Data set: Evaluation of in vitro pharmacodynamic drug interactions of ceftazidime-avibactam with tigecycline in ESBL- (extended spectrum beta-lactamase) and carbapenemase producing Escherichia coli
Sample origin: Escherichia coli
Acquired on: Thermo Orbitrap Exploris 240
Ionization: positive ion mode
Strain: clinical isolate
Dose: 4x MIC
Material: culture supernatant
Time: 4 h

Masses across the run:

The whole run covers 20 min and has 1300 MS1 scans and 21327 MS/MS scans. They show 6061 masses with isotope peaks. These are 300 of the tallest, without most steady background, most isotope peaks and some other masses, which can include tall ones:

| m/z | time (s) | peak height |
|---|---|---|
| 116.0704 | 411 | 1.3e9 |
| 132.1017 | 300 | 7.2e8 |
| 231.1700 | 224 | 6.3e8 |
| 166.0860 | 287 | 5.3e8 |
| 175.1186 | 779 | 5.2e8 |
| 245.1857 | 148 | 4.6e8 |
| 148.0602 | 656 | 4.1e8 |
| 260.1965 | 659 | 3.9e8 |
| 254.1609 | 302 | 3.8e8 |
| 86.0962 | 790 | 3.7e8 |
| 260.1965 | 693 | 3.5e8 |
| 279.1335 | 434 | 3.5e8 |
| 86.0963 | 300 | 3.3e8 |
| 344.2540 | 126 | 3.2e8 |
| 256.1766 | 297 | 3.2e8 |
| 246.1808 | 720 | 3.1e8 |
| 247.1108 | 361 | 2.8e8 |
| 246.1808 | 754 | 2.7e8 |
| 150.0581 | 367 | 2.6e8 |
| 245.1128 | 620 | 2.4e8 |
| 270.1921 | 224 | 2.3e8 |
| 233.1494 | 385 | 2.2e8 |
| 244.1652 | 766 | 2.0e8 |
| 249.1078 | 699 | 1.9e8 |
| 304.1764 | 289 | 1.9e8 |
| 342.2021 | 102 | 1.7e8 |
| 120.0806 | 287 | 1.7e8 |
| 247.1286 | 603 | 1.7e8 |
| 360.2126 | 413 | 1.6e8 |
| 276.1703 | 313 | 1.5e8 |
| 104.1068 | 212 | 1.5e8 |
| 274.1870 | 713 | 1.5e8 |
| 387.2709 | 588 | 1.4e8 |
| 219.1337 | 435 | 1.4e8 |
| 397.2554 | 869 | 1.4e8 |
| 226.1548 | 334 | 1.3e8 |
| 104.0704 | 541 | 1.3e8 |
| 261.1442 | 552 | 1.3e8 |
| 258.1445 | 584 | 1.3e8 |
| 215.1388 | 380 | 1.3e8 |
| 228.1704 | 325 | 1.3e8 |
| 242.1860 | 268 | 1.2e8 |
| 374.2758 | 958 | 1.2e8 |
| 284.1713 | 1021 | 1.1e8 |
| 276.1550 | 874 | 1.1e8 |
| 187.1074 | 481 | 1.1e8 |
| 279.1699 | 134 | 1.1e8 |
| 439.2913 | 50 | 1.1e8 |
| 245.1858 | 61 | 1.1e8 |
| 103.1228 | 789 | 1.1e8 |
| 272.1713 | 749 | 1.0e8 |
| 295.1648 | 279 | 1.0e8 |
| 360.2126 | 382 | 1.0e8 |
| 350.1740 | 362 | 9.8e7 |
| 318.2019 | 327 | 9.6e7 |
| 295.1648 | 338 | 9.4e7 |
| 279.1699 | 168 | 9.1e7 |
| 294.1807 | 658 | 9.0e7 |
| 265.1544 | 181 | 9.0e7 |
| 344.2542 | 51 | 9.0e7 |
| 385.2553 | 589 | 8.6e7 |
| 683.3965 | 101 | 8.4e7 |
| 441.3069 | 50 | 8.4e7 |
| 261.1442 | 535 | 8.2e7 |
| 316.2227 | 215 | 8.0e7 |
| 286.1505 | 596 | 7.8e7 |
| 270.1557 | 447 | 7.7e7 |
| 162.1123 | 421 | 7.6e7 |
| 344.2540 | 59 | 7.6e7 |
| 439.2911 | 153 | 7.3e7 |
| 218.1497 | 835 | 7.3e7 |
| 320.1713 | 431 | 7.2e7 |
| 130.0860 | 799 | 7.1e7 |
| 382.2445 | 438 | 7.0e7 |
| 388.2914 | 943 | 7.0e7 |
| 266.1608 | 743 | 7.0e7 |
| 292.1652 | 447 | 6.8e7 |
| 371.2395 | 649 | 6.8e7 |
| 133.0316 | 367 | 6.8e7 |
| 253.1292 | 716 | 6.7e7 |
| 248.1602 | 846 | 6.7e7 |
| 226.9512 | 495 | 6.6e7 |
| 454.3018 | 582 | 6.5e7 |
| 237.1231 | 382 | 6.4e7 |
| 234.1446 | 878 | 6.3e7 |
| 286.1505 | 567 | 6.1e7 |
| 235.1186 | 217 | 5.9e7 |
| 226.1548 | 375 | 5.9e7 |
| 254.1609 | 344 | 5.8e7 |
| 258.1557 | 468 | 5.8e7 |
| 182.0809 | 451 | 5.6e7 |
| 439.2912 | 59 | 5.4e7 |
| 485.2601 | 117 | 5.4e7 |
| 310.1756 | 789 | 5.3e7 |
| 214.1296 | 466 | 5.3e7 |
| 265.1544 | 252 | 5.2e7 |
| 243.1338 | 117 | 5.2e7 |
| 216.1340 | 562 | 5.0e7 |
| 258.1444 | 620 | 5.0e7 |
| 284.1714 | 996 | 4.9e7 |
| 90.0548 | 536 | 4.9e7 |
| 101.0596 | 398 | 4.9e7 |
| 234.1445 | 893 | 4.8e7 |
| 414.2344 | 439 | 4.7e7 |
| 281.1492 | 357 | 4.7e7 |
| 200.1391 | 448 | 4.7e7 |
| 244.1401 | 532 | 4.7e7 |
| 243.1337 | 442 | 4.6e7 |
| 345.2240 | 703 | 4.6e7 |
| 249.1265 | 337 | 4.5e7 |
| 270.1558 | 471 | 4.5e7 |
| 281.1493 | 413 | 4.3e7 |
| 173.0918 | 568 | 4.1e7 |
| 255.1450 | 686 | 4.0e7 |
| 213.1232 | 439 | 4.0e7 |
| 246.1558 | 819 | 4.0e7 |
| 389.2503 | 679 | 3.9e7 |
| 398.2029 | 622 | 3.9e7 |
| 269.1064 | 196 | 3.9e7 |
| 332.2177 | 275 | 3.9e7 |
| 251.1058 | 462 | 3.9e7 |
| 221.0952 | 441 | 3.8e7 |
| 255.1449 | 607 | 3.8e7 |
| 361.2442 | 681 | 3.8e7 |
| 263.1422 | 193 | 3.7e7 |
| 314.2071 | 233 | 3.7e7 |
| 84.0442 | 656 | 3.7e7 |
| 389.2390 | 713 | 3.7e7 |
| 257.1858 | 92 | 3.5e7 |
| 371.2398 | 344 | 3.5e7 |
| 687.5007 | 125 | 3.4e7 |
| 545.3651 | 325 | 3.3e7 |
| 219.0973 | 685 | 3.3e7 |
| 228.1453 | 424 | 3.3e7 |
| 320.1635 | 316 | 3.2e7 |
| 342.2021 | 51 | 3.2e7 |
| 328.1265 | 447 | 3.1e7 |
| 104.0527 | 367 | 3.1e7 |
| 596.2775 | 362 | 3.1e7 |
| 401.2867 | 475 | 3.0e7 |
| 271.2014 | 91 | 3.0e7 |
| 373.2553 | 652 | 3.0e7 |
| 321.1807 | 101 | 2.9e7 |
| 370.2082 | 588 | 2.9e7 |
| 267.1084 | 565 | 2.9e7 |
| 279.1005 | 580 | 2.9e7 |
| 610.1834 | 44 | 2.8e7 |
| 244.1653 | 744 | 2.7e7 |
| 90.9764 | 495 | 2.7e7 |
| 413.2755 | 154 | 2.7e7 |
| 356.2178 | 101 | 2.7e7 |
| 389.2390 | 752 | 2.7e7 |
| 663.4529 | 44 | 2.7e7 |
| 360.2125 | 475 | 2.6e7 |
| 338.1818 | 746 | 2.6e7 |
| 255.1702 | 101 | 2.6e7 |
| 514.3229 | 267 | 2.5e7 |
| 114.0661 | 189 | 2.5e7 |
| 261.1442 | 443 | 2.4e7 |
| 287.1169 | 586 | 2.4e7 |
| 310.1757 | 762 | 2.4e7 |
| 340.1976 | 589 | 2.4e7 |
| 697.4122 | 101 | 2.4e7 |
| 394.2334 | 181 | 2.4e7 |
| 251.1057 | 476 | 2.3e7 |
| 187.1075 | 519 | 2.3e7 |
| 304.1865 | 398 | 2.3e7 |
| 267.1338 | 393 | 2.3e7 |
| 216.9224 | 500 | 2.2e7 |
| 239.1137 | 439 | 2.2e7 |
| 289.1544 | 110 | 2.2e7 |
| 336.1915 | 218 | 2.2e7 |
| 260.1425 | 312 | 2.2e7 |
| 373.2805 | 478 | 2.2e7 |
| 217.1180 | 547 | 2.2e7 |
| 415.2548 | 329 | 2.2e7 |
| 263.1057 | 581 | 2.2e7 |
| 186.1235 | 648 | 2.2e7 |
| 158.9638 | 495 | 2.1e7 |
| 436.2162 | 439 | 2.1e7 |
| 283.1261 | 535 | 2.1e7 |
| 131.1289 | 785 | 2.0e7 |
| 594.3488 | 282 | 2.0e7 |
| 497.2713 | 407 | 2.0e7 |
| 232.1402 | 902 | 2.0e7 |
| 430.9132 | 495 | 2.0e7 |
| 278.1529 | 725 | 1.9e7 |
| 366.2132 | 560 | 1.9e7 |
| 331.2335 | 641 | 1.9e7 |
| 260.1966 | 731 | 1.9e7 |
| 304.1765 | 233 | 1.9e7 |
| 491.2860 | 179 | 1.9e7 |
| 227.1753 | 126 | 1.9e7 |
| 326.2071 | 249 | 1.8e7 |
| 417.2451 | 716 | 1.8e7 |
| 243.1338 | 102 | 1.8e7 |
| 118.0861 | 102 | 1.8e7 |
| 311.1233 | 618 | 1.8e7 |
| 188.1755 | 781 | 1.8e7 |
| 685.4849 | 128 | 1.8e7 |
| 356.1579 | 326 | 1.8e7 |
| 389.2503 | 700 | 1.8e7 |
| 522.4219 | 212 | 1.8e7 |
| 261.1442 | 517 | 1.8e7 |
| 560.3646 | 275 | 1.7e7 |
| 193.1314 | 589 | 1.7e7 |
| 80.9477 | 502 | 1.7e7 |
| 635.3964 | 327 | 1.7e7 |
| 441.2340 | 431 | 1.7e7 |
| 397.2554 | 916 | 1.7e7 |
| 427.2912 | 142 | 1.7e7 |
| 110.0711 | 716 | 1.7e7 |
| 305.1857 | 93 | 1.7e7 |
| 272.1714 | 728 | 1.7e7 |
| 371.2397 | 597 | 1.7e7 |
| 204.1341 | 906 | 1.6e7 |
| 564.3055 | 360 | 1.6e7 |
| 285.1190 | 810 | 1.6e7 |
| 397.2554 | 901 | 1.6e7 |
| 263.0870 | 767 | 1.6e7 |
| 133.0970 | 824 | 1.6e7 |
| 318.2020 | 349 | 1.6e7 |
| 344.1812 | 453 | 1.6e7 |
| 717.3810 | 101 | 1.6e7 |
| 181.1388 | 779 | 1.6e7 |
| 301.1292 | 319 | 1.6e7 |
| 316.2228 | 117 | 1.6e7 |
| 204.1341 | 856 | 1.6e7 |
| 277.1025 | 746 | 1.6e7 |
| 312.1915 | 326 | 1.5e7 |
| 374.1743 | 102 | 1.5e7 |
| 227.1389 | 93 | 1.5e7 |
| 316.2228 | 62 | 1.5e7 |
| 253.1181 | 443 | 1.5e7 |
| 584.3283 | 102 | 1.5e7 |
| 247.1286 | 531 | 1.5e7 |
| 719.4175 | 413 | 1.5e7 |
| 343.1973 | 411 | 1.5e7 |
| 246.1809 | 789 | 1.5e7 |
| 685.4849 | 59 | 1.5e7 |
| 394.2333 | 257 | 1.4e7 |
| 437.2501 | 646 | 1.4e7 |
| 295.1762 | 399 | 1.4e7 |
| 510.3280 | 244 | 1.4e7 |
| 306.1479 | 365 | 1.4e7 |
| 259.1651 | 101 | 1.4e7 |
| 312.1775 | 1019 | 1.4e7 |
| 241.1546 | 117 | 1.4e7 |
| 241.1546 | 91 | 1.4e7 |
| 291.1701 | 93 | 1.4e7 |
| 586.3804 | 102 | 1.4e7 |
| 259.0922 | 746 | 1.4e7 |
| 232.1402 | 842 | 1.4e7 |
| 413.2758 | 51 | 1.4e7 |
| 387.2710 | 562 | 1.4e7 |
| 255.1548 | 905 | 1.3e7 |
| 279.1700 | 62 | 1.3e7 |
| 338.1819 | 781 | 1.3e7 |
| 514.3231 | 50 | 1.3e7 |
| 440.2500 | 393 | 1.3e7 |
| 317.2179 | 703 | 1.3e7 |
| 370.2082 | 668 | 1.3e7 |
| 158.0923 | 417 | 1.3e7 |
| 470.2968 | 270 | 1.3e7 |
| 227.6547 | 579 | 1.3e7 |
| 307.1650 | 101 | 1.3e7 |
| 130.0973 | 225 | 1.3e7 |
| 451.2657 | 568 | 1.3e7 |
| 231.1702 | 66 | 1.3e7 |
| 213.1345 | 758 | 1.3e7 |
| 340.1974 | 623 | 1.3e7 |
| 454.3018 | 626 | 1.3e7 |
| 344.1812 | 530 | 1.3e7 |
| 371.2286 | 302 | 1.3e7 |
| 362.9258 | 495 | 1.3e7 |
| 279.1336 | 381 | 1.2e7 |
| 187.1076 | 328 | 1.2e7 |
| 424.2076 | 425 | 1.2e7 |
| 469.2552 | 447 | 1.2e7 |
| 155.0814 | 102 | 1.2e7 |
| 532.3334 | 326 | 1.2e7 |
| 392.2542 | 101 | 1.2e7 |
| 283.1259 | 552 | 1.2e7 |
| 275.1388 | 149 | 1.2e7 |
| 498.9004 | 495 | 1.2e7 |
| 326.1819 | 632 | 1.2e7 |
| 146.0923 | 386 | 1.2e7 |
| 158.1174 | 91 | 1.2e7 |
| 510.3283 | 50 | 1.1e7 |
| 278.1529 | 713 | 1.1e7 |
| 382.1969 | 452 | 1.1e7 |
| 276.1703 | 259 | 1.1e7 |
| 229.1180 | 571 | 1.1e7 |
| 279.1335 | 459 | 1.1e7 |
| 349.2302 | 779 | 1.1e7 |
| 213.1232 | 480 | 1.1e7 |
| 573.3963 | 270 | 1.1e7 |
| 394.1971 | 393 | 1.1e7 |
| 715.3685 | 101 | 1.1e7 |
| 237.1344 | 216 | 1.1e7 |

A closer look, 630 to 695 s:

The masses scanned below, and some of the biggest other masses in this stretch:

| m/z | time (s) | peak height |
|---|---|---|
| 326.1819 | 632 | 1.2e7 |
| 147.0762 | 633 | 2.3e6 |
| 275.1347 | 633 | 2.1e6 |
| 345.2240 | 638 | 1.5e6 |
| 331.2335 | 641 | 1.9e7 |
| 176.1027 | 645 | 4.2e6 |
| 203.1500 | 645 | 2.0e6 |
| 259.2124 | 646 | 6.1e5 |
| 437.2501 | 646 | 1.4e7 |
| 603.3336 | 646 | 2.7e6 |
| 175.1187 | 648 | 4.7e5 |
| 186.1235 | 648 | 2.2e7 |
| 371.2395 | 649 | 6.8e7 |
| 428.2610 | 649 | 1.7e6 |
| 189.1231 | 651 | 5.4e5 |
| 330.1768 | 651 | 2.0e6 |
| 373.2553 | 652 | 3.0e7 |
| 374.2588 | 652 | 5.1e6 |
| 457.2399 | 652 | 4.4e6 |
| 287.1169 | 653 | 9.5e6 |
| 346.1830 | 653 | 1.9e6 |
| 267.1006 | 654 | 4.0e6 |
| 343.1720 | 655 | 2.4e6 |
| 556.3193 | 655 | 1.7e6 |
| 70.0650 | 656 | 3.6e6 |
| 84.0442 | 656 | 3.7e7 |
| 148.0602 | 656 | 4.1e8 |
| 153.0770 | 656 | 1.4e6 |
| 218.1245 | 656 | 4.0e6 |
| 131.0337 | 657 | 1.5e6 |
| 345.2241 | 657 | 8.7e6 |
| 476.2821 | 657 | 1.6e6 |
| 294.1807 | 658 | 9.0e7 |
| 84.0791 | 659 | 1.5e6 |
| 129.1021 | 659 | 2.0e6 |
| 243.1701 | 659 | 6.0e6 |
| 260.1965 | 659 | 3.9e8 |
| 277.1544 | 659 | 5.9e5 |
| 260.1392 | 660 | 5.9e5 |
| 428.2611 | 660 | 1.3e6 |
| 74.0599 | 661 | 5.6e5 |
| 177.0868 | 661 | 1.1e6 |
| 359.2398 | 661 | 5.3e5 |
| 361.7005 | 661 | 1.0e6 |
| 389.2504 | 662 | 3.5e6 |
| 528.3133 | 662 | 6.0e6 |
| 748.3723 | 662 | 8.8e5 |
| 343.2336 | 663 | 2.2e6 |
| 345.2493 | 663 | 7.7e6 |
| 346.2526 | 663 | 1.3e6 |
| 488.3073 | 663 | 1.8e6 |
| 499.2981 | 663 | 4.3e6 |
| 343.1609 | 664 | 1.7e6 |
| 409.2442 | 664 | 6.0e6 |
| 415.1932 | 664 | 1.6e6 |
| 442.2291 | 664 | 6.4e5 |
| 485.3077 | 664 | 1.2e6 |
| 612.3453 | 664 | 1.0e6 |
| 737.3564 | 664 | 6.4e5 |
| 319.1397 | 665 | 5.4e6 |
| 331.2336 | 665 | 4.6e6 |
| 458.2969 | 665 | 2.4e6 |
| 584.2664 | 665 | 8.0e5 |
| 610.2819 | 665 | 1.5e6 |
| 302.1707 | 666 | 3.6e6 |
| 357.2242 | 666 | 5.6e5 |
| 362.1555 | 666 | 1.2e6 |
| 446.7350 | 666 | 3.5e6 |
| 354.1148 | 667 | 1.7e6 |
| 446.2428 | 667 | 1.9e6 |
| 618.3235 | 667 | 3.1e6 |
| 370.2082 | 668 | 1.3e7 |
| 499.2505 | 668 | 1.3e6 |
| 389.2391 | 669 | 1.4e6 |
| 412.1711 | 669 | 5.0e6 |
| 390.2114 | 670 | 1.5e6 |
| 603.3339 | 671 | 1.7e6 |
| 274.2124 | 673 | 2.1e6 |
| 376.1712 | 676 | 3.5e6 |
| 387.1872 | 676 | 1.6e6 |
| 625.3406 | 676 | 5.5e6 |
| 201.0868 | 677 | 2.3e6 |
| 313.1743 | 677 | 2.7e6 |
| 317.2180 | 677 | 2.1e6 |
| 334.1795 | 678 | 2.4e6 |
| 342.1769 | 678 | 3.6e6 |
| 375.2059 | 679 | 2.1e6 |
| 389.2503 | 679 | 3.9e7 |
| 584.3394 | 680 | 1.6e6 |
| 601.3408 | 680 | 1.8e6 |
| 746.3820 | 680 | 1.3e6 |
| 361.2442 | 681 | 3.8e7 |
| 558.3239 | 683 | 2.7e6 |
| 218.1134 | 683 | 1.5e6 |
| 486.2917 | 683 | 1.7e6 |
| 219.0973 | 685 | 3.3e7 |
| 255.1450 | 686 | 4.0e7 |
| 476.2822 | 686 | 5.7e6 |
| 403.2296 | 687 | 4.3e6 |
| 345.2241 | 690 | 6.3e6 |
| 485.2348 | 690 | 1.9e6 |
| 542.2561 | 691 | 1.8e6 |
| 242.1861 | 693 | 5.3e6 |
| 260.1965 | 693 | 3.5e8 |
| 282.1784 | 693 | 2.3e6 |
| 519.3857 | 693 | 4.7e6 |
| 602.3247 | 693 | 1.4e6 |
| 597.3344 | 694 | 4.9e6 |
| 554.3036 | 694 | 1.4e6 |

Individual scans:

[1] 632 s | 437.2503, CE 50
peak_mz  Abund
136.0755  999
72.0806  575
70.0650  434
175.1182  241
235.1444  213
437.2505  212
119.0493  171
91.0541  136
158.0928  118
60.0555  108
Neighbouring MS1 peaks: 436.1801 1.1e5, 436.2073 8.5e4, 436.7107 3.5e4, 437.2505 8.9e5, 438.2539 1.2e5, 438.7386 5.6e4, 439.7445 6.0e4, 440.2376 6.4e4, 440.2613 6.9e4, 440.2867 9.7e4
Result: Fragment formulas: 136.0755 C8H10NO+, 72.0806 C4H10N+, 70.0650 C4H8N+. [M+H]+ of C20H32N6O5; a weak lead is Tyr-Val-Arg, CC(C)C(NC(=O)C(N)Cc1ccc(O)cc1)C(=O)NC(CCCN=C(N)N)C(=O)O or something close to it. (p = 0.52). Class: Polypeptides.
Possible structures for C20H32N6O5 [M+H]+ (probability):
  Tyr-Val-Arg, CC(C)C(NC(=O)C(N)Cc1ccc(O)cc1)C(=O)NC(CCCN=C(N)N)C(=O)O: 24%
  other: 76%

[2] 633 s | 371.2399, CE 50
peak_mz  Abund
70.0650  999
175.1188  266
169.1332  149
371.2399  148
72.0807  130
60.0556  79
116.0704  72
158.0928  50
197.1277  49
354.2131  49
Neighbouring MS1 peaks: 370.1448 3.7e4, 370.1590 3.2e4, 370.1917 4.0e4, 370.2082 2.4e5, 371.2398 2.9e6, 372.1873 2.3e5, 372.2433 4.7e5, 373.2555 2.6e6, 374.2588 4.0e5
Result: Peaks explained: 175.1188 C6H15N4O2+, 169.1332 C9H17N2O+, 70.0650 C4H8N+. [M+H]+ of C16H30N6O4; a weak lead is prolylvalylarginine, CC(C)C(NC(=O)C1CCCN1)C(=O)NC(CCCN=C(N)N)C(=O)O or something close to it. (p = 0.66) Class: Polypeptides.

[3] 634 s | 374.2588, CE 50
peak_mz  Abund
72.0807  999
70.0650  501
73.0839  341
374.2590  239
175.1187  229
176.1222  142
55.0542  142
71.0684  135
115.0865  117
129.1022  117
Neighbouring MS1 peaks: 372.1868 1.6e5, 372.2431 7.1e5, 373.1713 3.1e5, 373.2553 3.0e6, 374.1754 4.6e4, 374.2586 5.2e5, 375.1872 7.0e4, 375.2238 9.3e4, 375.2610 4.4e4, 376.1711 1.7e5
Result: [M+H]+ of C16H32N6O4; a weak lead is Val-Val-Arg, CC(C)C(N)C(=O)NC(C(=O)NC(CCCN=C(N)N)C(=O)O)C(C)C or something close to it. (p = 0.52) Class: Polypeptides. What was isolated is the M+1 isotope of that ion.

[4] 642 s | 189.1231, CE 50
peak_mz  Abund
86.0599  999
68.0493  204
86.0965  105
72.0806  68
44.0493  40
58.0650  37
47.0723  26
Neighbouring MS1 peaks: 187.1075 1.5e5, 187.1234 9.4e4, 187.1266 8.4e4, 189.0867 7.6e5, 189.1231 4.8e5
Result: Assigned ions: 86.0965 C5H12N+, 86.0599 C4H8NO+, 72.0806 C4H10N+, 68.0493 C4H6N+. The ion is C8H17N2O3+. (p = 1.00) Class: Carboxylic acids and derivatives. May be an in-source fragment.

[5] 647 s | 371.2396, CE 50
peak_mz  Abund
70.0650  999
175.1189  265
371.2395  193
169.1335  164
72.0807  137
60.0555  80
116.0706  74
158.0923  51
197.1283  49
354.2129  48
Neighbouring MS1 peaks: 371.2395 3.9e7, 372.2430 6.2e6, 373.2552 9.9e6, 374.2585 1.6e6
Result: Assigned ions: 175.1189 C6H15N4O2+, 169.1335 C9H17N2O+, 70.0650 C4H8N+. The ion is C16H31N6O4+. (p = 1.00) Class: Polypeptides.

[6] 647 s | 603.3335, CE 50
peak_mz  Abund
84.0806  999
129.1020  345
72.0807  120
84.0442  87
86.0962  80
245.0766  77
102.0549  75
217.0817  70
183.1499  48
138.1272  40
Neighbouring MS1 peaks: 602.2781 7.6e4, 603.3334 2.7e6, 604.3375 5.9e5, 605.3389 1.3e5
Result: Assigned ions: 129.1020 C6H13N2O+, 84.0806 C5H10N+. The ion is C26H47N6O10+. (p = 0.99)

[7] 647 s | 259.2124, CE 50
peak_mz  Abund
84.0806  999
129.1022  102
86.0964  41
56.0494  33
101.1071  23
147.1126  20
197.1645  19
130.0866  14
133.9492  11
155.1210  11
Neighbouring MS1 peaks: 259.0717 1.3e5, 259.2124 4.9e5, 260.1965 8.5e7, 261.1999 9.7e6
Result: Fragment formulas: 129.1022 C6H13N2O+, 84.0806 C5H10N+. The ion is C12H27N4O2+. (p = 1.00) Class: Carboxylic acids and derivatives.

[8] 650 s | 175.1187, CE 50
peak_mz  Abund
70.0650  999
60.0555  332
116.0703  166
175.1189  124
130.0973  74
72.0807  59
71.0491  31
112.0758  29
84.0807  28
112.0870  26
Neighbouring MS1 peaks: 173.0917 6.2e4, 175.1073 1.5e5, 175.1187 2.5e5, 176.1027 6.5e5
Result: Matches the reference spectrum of Arginine. Formula C6H14N4O2, ion [M+H]+, structure N=C(N)NCCCC(N)C(=O)O. Isomers are not excluded. Class: Organic acids and derivatives / Carboxylic acids and derivatives.

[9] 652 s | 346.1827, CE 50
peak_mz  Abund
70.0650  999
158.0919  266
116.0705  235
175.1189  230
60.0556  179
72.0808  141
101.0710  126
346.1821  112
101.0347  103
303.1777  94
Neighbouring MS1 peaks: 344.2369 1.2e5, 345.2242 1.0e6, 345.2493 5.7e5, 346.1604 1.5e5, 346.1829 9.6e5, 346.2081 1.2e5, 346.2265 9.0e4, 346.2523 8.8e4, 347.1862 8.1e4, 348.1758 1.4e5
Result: Likely formula C12H23N7O5 ([M+H]+, ion C12H24N7O5+). (p = 0.99). Class: Polypeptides.
Possible structures for C12H23N7O5 [M+H]+ (probability):
  CC(NC(=O)CNC(N)=O)C(=O)NC(CCCNC(=N)N)C(=O)O (in silico): 12%
  other: 88%

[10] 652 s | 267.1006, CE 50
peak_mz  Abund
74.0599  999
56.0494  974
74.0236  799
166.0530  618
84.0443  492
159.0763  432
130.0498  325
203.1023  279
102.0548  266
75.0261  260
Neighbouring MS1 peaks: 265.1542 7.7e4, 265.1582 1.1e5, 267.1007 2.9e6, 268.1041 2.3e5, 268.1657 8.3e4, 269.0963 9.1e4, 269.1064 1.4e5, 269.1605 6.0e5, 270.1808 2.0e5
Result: Fragments: 166.0530 C5H12NO3S+, 74.0599 C3H8NO+, 74.0236 C2H4NO2+, 56.0494 C3H6N+. Likely formula C9H18N2O5S ([M+H]+, ion C9H19N2O5S+). (p = 1.00). Class: Carboxylic acids and derivatives.
Possible structures for C9H18N2O5S [M+H]+ (probability):
  CC(O)C(N)C(=O)NC(CCS(C)=O)C(=O)O: 31%
  other: 69%

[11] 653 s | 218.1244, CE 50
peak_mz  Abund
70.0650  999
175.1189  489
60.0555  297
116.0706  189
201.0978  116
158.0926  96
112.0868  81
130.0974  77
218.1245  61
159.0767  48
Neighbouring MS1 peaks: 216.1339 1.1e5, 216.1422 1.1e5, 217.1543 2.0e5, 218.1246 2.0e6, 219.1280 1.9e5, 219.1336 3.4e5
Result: Fragments: 175.1189 C6H15N4O2+, 70.0650 C4H8N+. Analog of Valylarginine (CC(C)C(N)C(=O)NC(CCCN=C(N)N)C(=O)O); mass difference -56.0626, -C4H8. Ion C7H16N5O3+, neutral C7H15N5O3. The scaffold is a hypothesis.

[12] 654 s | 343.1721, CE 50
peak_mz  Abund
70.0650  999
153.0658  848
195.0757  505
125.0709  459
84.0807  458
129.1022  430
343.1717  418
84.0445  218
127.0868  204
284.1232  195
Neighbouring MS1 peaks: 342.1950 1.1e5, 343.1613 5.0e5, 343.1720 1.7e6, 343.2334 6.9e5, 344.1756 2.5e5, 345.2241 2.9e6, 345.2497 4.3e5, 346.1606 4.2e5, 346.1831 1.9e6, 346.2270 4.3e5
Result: The ion is C13H23N6O5+. (p = 0.93)

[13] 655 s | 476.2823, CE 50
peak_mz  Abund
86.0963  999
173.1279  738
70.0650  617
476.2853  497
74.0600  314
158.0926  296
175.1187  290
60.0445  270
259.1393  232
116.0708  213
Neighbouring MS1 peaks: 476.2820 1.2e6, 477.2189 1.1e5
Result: Peaks explained: 173.1279 C8H17N2O2+, 86.0963 C5H12N+. Likely formula C19H37N7O7 ([M+H]+, ion C19H38N7O7+). (p = 0.97). Class: Polypeptides.
Possible structures for C19H37N7O7 [M+H]+ (probability):
  CCC(C)C(NC(=O)C(N)CO)C(=O)NC(C(=O)NC(CCCNC(=N)N)C(=O)O)C(C)O (in silico): 19%
  other: 81%

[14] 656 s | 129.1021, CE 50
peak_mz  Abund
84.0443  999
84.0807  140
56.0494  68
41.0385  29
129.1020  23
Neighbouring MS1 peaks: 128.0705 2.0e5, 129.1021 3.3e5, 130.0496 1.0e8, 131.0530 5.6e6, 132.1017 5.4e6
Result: Assigned product ions: 84.0807 C5H10N+, 84.0443 C4H6NO+, 56.0494 C3H6N+. The ion is C6H13N2O+. May be an in-source fragment. (p = 1.00)

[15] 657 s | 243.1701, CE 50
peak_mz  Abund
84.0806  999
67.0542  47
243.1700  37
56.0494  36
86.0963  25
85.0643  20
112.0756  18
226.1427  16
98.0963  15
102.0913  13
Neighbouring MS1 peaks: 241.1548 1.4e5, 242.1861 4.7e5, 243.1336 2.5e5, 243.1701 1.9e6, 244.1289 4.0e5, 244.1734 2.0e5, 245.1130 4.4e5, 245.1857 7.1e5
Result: Assigned product ions: 84.0806 C5H10N+, 67.0542 C5H7+. The ion is C12H23N2O3+. (p = 0.99) Class: Carboxylic acids and derivatives.

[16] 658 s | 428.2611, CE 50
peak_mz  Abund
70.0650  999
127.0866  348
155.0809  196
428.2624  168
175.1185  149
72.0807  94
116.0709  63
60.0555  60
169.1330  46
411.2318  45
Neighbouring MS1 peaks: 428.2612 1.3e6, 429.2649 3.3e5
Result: Fragments: 175.1185 C6H15N4O2+, 155.0809 C7H11N2O2+, 127.0866 C6H11N2O+, 70.0650 C4H8N+. Likely formula C18H33N7O5 ([M+H]+, ion C18H34N7O5+). (p = 0.97) Class: Polypeptides.

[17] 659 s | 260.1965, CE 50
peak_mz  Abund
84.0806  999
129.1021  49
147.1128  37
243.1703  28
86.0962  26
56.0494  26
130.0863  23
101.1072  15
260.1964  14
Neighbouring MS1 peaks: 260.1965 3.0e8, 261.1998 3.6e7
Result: Neutral losses: H3N (ammonia) to 243.1703. C12H25N3O3, seen as [M+H]+. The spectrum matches H-Lys-Leu-OH, C(CN)CCC(N)C(=O)NC(CC(C)C)C(=O)O (MSI level 2). Stereochemistry is not determined. (Organic acids and derivatives > Carboxylic acids and derivatives)

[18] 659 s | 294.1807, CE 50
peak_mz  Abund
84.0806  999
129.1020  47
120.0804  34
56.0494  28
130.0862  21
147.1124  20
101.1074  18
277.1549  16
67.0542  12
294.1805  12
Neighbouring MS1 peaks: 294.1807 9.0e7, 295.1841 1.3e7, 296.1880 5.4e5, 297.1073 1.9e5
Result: Assigned ions: 129.1020 C6H13N2O+, 84.0806 C5H10N+. Likely formula C15H23N3O3 ([M+H]+, ion C15H24N3O3+). (p = 1.00). Class: Carboxylic acids and derivatives.
Possible structures for C15H23N3O3 [M+H]+ (probability):
  Lysylphenylalanine, NCCCCC(N)C(=O)NC(Cc1ccccc1)C(=O)O: 53%
  phenylalanyllysine, NCCCCC(NC(=O)C(N)Cc1ccccc1)C(=O)O: 6%
  other: 41%

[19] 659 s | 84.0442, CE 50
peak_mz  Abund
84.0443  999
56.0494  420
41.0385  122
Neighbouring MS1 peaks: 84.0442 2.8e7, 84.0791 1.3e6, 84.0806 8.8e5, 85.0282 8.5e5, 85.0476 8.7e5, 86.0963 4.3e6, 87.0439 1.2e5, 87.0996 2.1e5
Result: Fragments: 56.0494 C3H6N+, 41.0385 C3H5+. The ion is C4H6NO+. May be an in-source fragment. (p = 1.00)

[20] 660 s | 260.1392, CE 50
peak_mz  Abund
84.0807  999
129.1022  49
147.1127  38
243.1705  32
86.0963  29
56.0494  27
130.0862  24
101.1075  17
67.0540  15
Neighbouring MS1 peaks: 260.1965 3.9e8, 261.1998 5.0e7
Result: Peaks explained: 129.1022 C6H13N2O+, 84.0807 C5H10N+. Likely formula C14H17N3O2 ([M+H]+, ion C14H18N3O2+). (p = 0.92)

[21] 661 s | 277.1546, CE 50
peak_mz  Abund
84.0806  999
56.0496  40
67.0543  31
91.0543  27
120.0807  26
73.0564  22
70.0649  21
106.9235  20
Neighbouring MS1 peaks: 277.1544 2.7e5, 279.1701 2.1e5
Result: Peaks explained: 84.0806 C5H10N+, 56.0496 C3H6N+. The ion is C15H21N2O3+. (p = 0.99) Class: Carboxylic acids and derivatives.

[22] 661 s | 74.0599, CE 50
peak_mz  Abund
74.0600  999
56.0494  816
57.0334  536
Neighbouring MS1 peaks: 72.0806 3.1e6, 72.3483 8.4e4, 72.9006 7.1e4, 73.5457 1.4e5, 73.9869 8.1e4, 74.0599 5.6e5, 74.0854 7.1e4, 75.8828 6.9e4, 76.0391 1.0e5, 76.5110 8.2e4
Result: Neutral losses: NH3 to 57.0334, H2O to 56.0494. Assigned product ions: 57.0334 C3H5O+, 56.0494 C3H6N+. Likely formula C3H7NO ([M+H]+, ion C3H8NO+). (p = 0.89).
Possible structures for C3H7NO [M+H]+ (probability):
  Aminoacetone, CC(=O)CN: 39%
  Propanamide, CCC(N)=O: 9%
  2-aminoprop-2-en-1-ol, C=C(N)CO: 3%
  other: 49%

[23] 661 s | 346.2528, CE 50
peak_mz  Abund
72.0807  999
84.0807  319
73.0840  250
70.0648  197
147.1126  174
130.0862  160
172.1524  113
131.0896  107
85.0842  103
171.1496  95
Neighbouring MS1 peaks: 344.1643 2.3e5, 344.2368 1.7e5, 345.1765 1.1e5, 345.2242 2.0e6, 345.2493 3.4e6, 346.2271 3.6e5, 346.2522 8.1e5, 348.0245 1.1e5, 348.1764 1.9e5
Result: [M+H]+ of C16H32N4O4; a weak lead is valylvalyllysine, CC(C)C(N)C(=O)NC(C(=O)NC(CCCCN)C(=O)O)C(C)C or something close to it. (p = 0.61) Class: Polypeptides. What was isolated is the M+1 isotope of that ion.

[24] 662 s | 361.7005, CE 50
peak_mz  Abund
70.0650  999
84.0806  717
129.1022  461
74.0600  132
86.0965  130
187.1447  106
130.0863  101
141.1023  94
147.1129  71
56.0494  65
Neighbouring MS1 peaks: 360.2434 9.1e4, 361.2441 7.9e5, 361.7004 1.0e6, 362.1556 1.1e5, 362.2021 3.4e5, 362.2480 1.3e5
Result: By mass alone: 129.1022 C6H13N2O+, 86.0965 C5H12N+, 84.0806 C5H10N+, 74.0600 C3H8NO+, 70.0650 C4H8N+. Often a marker: 84.0806 (lysine or pipecolate immonium), 70.0650 (proline immonium); isomers are possible.

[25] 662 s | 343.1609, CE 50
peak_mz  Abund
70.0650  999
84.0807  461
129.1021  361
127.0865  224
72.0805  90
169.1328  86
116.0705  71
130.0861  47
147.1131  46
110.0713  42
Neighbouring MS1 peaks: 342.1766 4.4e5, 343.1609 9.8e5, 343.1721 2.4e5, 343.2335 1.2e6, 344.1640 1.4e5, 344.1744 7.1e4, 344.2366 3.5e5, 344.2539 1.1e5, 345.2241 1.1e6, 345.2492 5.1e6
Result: Fragment formulas: 84.0807 C5H10N+, 70.0650 C4H8N+. Likely formula C14H22N4O6 ([M+H]+, ion C14H23N4O6+). (p = 0.89) The spectrum may be mixed.
Possible structures for C14H22N4O6 [M+H]+ (probability):
  NCC(=O)N1CCCC1C(=O)NCC(=O)N1CC(O)CC1C(=O)O: 10%
  NCC(=O)N1CCCC1C(=O)N1CC(O)CC1C(=O)NCC(=O)O (in silico): 7%
  other: 83%

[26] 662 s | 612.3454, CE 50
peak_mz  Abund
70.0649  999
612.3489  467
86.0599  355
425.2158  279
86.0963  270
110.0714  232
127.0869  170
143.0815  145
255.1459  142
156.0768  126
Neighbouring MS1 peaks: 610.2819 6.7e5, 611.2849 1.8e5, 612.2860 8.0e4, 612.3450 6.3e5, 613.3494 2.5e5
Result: Fragments: 110.0714 C5H8N3+, 86.0963 C5H12N+, 86.0599 C4H8NO+, 70.0649 C4H8N+. Likely formula C26H45N9O8 ([M+H]+, ion C26H46N9O8+). (p = 0.75) Class: Polypeptides.

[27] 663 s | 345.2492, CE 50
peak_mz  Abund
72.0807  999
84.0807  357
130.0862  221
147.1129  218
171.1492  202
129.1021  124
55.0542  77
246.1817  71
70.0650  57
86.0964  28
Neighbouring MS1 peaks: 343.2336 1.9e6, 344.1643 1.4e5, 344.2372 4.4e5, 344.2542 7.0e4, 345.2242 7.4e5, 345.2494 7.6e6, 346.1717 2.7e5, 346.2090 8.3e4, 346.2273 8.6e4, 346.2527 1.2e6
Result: Assigned ions: 147.1129 C6H15N2O2+, 130.0862 C6H12NO2+, 84.0807 C5H10N+, 72.0807 C4H10N+. [M+H]+ of C16H32N4O4; a weak lead is valylvalyllysine, CC(C)C(N)C(=O)NC(C(=O)NC(CCCCN)C(=O)O)C(C)C or something close to it. (p = 0.67) Class: Polypeptides.

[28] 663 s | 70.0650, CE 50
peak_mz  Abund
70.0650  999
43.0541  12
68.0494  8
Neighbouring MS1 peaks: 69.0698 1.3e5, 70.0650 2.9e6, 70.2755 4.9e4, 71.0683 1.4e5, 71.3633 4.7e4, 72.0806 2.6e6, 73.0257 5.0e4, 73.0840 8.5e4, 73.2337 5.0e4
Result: Neutral losses: HCN to 43.0541. The ion is C4H8N+. May be an in-source fragment. (p = 0.99)

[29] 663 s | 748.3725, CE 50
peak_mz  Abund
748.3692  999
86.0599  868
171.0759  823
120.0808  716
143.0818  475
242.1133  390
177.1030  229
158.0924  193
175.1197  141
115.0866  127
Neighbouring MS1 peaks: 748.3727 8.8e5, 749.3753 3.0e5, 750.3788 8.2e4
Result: Fragments: 171.0759 C7H11N2O3+, 143.0818 C6H11N2O2+, 120.0808 C8H10N+, 86.0599 C4H8NO+. Ion formula probably C32H50N11O10+. (p = 0.65)

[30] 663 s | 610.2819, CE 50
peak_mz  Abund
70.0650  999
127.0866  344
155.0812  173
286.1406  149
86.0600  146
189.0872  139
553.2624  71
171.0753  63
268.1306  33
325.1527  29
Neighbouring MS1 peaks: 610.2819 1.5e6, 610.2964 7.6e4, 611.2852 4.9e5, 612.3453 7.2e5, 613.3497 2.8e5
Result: Assigned ions: 155.0812 C7H11N2O2+, 127.0866 C6H11N2O+, 70.0650 C4H8N+. [M+H]+ of C26H39N7O10; a weak lead is NCC(=O)N1CCCC1C(=O)N1CC(O)CC1C(=O)NCC(=O)N1CCCC1C(=O)N1CC(O)CC1C(=O)NCC(=O)O or something close to it. (p = 0.56) Class: Carboxylic acids and derivatives.

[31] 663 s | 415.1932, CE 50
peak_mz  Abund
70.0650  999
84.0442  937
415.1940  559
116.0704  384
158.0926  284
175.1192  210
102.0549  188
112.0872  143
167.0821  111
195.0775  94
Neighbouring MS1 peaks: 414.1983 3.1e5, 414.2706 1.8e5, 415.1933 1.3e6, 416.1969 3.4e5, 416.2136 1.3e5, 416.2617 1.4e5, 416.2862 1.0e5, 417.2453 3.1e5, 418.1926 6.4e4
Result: Fragments: 84.0442 C4H6NO+, 70.0650 C4H8N+. [M+H]+ of C16H26N6O7; a weak lead is NC(N)=NCCCC(NC(=O)C(CCC(=O)O)NC(=O)C1CCC(=O)N1)C(=O)O or something close to it. (p = 0.63) Class: Polypeptides.

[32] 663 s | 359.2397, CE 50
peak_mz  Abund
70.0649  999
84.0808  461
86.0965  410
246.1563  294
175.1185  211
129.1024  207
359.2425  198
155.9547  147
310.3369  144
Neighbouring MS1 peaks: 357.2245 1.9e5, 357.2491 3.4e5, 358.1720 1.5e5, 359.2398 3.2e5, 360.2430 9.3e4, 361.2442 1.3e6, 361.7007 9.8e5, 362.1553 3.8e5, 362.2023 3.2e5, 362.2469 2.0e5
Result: Fragment formulas: 86.0965 C5H12N+, 84.0808 C5H10N+, 70.0649 C4H8N+. Likely formula C15H30N6O4 ([M+H]+, ion C15H31N6O4+). (p = 0.93). Class: Polypeptides.
Possible structures for C15H30N6O4 [M+H]+ (probability):
  alanylleucylarginine, CC(C)CC(NC(=O)C(C)N)C(=O)NC(CCCN=C(N)N)C(=O)O: 7%
  alanylisoleucylarginine, CCC(C)C(NC(=O)C(C)N)C(=O)NC(CCCN=C(N)N)C(=O)O: 4%
  other: 89%

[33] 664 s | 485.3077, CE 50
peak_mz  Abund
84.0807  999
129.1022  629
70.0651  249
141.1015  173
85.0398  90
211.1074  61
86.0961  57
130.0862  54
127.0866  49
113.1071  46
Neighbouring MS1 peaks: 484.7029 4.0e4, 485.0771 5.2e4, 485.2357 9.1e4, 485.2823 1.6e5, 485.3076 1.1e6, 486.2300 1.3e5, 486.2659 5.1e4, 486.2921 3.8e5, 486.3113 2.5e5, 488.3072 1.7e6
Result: Likely formula C22H40N6O6 ([M+H]+, ion C22H41N6O6+). This scan alone may not settle the call. (p = 0.79)

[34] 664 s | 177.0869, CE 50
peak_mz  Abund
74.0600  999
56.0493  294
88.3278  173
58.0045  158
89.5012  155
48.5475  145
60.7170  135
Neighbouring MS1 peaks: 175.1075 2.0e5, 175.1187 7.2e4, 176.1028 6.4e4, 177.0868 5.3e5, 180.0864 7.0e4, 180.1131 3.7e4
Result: Fragments: 74.0600 C3H8NO+, 56.0493 C3H6N+. Likely formula C6H12N2O4 ([M+H]+, ion C6H13N2O4+). (p = 0.95). Class: Carboxylic acids and derivatives.
Possible structures for C6H12N2O4 [M+H]+ (probability):
  Glycyl-dl-threonine, CC(O)C(NC(=O)CN)C(=O)O: 11%
  Ethylenediaminediacetic acid, O=C(O)CNCCNCC(=O)O: 6%
  other: 83%

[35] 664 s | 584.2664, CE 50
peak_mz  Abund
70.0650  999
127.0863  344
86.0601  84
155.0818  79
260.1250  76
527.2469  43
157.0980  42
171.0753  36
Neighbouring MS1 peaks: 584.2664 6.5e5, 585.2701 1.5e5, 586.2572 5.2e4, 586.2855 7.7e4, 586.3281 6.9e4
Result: Assigned ions: 260.1250 C11H14N7O+, 157.0980 C7H13N2O2+, 155.0818 C7H11N2O2+, 127.0863 C6H11N2O+, 86.0601 C4H8NO+, 70.0650 C4H8N+. Likely formula C24H37N7O10 ([M+H]+, ion C24H38N7O10+). (p = 0.86). Class: Polypeptides.
Possible structures for C24H37N7O10 [M+H]+ (probability):
  CC(NC(=O)CNC(=O)C1CC(O)CN1C(=O)CNC(=O)C1CC(O)CN1C(=O)C1CCCN1C(=O)CN)C(=O)O (in silico): 13%
  other: 87%

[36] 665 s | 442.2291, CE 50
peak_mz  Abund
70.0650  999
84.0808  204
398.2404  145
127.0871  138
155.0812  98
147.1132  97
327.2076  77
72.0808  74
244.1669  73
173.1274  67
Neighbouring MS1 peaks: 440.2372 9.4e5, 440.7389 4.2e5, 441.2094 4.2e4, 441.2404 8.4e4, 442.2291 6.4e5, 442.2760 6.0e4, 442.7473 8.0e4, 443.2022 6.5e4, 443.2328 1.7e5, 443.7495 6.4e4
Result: Neutral losses: CO2 to 398.2404. Assigned ions: 398.2404 C18H32N5O5+, 84.0808 C5H10N+, 70.0650 C4H8N+. Ion formula probably C19H32N5O7+. (p = 0.56)

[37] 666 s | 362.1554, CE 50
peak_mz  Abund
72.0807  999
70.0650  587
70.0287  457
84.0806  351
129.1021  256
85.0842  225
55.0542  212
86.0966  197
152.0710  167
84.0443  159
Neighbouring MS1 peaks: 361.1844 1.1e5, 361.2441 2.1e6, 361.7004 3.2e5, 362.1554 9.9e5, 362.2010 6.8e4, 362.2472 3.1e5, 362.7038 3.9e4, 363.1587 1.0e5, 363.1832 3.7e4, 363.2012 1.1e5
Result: Peaks explained: 72.0807 C4H10N+, 70.0650 C4H8N+. [M+H]+ of C14H23N3O8; a weak lead is Val-Asp-Glu, CC(C)C(N)C(=O)NC(CC(=O)O)C(=O)NC(CCC(=O)O)C(=O)O or something close to it. (p = 0.51).
Possible structures for C14H23N3O8 [M+H]+ (probability):
  Val-Asp-Glu, CC(C)C(N)C(=O)NC(CC(=O)O)C(=O)NC(CCC(=O)O)C(=O)O: 29%
  other: 71%

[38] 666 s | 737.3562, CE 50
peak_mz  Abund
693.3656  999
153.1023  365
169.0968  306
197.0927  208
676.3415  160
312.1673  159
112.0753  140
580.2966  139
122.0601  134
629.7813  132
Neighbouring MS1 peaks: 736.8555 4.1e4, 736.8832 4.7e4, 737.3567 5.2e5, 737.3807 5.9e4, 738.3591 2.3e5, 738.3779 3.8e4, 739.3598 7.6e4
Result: Neutral losses: CO2 to 693.3656. By mass alone: 169.0968 C8H13N2O2+, 153.1023 C8H13N2O+, 122.0601 C7H8NO+, 112.0753 C6H10NO+.

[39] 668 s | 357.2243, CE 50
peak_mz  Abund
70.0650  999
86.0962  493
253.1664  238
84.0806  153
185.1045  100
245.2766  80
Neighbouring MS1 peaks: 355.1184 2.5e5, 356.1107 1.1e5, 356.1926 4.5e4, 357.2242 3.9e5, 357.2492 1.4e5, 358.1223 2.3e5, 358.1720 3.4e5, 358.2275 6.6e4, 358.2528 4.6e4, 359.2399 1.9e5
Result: The ion is C15H29N6O4+. This ion alone may not settle the call. (p = 0.92)

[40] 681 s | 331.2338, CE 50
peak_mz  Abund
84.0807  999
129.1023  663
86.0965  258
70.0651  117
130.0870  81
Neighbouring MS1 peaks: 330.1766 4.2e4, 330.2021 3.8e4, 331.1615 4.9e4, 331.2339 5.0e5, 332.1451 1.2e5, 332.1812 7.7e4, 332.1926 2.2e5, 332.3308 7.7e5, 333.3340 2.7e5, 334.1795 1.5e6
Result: Assigned ions: 129.1023 C6H13N2O+, 84.0807 C5H10N+. Likely formula C15H30N4O4 ([M+H]+, ion C15H31N4O4+). (p = 0.99).
Possible structures for C15H30N4O4 [M+H]+ (probability):
  Lys-Ile-Ala, CCC(C)C(NC(=O)C(N)CCCCN)C(=O)NC(C)C(=O)O: 18%
  Lys-Leu-Ala, CC(C)CC(NC(=O)C(N)CCCCN)C(=O)NC(C)C(=O)O: 4%
  other: 78%

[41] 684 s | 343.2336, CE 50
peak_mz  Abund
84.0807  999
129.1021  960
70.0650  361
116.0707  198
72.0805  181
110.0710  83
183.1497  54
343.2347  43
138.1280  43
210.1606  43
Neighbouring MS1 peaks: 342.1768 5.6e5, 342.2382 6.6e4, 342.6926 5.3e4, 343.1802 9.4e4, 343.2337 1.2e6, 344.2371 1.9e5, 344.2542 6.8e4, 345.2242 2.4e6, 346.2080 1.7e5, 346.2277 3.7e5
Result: Assigned product ions: 129.1021 C6H13N2O+, 116.0707 C5H10NO2+, 110.0710 C5H8N3+, 84.0807 C5H10N+, 72.0805 C4H10N+, 70.0650 C4H8N+. [M+H]+ of C16H30N4O4; a weak lead is Lys-Val-Pro, CC(C)C(NC(=O)C(N)CCCCN)C(=O)N1CCCC1C(=O)O or something close to it. (p = 0.50). Class: Carboxylic acids and derivatives.
Possible structures for C16H30N4O4 [M+H]+ (probability):
  Lys-Val-Pro, CC(C)C(NC(=O)C(N)CCCCN)C(=O)N1CCCC1C(=O)O: 38%
  Val-Lys-Pro, CC(C)C(N)C(=O)NC(CCCCN)C(=O)N1CCCC1C(=O)O: 3%
  other: 59%

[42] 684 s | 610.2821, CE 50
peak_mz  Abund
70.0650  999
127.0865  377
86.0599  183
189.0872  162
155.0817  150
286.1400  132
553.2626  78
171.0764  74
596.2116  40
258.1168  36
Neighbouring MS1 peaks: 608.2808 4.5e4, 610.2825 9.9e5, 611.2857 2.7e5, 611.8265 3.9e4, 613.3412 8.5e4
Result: Assigned ions: 127.0865 C6H11N2O+, 70.0650 C4H8N+. [M+H]+ of C26H39N7O10; a weak lead is NCC(=O)N1CCCC1C(=O)N1CC(O)CC1C(=O)NCC(=O)N1CCCC1C(=O)N1CC(O)CC1C(=O)NCC(=O)O or something close to it. (p = 0.56) Class: Carboxylic acids and derivatives.

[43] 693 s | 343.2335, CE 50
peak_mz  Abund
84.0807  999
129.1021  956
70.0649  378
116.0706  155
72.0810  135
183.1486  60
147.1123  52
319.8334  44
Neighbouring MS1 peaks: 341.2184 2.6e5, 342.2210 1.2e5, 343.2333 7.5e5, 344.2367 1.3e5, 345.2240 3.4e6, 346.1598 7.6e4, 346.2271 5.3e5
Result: Assigned ions: 183.1486 C10H19N2O+, 129.1021 C6H13N2O+, 116.0706 C5H10NO2+, 84.0807 C5H10N+, 72.0810 C4H10N+, 70.0649 C4H8N+. [M+H]+ of C16H30N4O4; a weak lead is Lys-Val-Pro, CC(C)C(NC(=O)C(N)CCCCN)C(=O)N1CCCC1C(=O)O or something close to it. (p = 0.50). Class: Carboxylic acids and derivatives.
Possible structures for C16H30N4O4 [M+H]+ (probability):
  Lys-Val-Pro, CC(C)C(NC(=O)C(N)CCCCN)C(=O)N1CCCC1C(=O)O: 38%
  Val-Lys-Pro, CC(C)C(N)C(=O)NC(CCCCN)C(=O)N1CCCC1C(=O)O: 3%
  other: 59%

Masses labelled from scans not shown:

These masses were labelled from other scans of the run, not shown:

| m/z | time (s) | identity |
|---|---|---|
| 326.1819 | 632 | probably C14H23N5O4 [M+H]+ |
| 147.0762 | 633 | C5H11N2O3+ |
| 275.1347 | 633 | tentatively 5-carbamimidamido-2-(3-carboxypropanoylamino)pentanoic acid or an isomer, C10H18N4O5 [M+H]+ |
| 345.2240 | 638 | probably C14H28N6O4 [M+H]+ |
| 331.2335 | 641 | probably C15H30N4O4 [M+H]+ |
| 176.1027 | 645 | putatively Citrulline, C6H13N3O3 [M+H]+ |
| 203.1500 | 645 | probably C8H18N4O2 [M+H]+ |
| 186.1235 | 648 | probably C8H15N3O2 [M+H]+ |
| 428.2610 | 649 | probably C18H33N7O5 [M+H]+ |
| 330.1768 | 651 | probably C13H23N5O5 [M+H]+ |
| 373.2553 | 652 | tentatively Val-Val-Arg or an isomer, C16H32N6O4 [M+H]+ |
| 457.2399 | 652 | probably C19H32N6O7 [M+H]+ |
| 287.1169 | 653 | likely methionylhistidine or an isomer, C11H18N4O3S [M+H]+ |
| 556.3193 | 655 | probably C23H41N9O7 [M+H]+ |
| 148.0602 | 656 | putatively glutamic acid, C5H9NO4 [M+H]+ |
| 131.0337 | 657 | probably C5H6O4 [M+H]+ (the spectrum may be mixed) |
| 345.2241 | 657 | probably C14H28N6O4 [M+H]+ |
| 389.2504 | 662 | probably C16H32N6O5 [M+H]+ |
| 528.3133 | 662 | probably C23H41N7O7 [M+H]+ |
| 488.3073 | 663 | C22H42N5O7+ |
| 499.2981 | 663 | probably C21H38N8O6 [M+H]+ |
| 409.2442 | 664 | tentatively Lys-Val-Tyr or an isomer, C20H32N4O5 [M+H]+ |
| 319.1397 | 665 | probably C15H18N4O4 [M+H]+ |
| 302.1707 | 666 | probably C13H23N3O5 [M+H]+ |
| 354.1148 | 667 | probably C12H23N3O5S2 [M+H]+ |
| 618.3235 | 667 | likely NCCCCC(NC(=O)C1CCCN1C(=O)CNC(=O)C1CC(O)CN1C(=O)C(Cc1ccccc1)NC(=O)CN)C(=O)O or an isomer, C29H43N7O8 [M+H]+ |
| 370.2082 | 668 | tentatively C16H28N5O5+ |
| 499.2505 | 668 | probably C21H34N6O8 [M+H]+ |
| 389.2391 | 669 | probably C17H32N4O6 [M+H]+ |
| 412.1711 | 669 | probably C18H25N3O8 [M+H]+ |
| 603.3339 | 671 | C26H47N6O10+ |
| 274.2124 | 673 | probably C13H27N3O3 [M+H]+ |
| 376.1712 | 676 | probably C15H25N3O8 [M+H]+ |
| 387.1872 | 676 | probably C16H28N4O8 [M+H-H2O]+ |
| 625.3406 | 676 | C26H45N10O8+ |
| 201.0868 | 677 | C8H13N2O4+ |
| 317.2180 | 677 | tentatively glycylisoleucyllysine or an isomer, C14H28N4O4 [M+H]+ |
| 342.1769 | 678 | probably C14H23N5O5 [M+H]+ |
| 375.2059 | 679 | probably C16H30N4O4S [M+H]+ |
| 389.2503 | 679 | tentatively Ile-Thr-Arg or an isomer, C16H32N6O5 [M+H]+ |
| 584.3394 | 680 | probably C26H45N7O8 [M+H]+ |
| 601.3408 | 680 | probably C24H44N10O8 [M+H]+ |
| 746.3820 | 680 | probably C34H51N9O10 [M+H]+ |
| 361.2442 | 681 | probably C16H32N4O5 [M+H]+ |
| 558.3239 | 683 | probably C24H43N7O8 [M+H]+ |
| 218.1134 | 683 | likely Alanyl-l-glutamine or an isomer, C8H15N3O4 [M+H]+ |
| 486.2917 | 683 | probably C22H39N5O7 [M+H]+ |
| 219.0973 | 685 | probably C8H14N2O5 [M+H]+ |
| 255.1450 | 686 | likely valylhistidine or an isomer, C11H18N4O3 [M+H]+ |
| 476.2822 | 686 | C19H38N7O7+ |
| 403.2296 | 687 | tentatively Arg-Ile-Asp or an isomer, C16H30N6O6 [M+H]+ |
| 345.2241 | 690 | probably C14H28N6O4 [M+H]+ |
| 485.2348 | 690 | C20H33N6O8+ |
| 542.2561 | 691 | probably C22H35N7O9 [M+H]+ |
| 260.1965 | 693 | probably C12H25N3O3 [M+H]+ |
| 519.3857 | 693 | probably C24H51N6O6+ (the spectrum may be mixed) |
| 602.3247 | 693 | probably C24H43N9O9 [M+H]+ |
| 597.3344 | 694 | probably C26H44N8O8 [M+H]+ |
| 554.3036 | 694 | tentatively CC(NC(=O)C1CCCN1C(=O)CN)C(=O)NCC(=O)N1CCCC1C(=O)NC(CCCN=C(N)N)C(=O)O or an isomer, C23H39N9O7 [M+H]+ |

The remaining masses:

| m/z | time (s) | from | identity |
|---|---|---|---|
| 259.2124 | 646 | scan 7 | C12H27N4O2+ |
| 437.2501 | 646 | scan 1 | tentatively Tyr-Val-Arg or an isomer, C20H32N6O5 [M+H]+ |
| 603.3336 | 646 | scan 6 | C26H47N6O10+ |
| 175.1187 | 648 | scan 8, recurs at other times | putatively Arginine, C6H14N4O2 [M+H]+ (perhaps background, or a peak's tail) |
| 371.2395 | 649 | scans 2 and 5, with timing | tentatively prolylvalylarginine or an isomer, C16H30N6O4 [M+H]+, though it may just be [2M+H]+ of the molecule that gives 186.1235 (C8H15N3O2) |
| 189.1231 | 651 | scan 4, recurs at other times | C8H17N2O3+ (perhaps background, or a peak's tail) |
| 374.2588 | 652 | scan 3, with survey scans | probably an isotope peak of 373.2553 |
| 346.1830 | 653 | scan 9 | probably C12H23N7O5 [M+H]+ |
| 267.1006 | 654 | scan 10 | probably C9H18N2O5S [M+H]+ |
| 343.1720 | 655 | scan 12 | C13H23N6O5+ |
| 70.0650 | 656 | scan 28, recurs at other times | C4H8N+ (perhaps background, or a peak's tail) |
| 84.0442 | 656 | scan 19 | C4H6NO+ |
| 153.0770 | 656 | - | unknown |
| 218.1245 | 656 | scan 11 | C7H16N5O3+ |
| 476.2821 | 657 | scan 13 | probably C19H37N7O7 [M+H]+ |
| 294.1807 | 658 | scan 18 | probably C15H23N3O3 [M+H]+ |
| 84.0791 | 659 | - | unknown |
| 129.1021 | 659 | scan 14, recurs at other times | C6H13N2O+ (perhaps background, or a peak's tail) |
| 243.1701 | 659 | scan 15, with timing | probably [M+H-NH3]+ of the molecule that gives 260.1965 (putatively H-Lys-Leu-OH or an isomer) |
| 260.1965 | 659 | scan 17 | putatively H-Lys-Leu-OH or an isomer, C12H25N3O3 [M+H]+ |
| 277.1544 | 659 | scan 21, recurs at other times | C15H21N2O3+ (perhaps background, or a peak's tail) |
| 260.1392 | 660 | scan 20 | probably C14H17N3O2 [M+H]+ |
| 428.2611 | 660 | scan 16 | probably C18H33N7O5 [M+H]+ |
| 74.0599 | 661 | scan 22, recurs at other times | probably C3H7NO [M+H]+ (perhaps background, or a peak's tail) |
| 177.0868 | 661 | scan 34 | probably C6H12N2O4 [M+H]+ |
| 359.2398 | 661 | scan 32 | probably C15H30N6O4 [M+H]+ |
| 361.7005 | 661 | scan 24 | unknown |
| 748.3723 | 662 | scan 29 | tentatively C32H50N11O10+ |
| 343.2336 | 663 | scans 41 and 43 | tentatively Lys-Val-Pro or an isomer, C16H30N4O4 [M+H]+ |
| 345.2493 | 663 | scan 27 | tentatively valylvalyllysine or an isomer, C16H32N4O4 [M+H]+ |
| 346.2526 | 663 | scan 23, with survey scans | probably an isotope peak of 345.2493 |
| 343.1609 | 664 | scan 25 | probably C14H22N4O6 [M+H]+ (the spectrum may be mixed) |
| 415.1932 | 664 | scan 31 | tentatively NC(N)=NCCCC(NC(=O)C(CCC(=O)O)NC(=O)C1CCC(=O)N1)C(=O)O or an isomer, C16H26N6O7 [M+H]+ |
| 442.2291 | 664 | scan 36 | tentatively C19H32N5O7+ |
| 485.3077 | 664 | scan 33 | probably C22H40N6O6 [M+H]+ |
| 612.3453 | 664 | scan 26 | probably C26H45N9O8 [M+H]+ |
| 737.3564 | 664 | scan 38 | unknown |
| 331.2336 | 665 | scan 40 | probably C15H30N4O4 [M+H]+ |
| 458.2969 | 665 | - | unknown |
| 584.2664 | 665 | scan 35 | probably C24H37N7O10 [M+H]+ |
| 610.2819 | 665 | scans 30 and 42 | tentatively NCC(=O)N1CCCC1C(=O)N1CC(O)CC1C(=O)NCC(=O)N1CCCC1C(=O)N1CC(O)CC1C(=O)NCC(=O)O or an isomer, C26H39N7O10 [M+H]+ |
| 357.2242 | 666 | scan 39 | probably C15H29N6O4+ |
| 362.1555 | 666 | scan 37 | tentatively Val-Asp-Glu or an isomer, C14H23N3O8 [M+H]+ |
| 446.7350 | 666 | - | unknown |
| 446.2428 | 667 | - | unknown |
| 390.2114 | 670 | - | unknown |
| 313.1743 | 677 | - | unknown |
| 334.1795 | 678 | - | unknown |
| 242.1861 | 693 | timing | probably [M+H-H2O]+ of the molecule that gives 260.1965 (C12H25N3O3) |
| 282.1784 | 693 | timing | probably [M+Na]+ of the molecule that gives 260.1965 (C12H25N3O3) |

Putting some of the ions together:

- At 659 s, 2 masses probably come from one molecule, putatively H-Lys-Leu-OH or an isomer (C12H25N3O3): 260.1965 [M+H]+ and 243.1701 [M+H-NH3]+.
- At 693 s, 3 masses probably come from one molecule, C12H25N3O3: 260.1965 [M+H]+, 282.1784 [M+Na]+ and 242.1861 [M+H-H2O]+.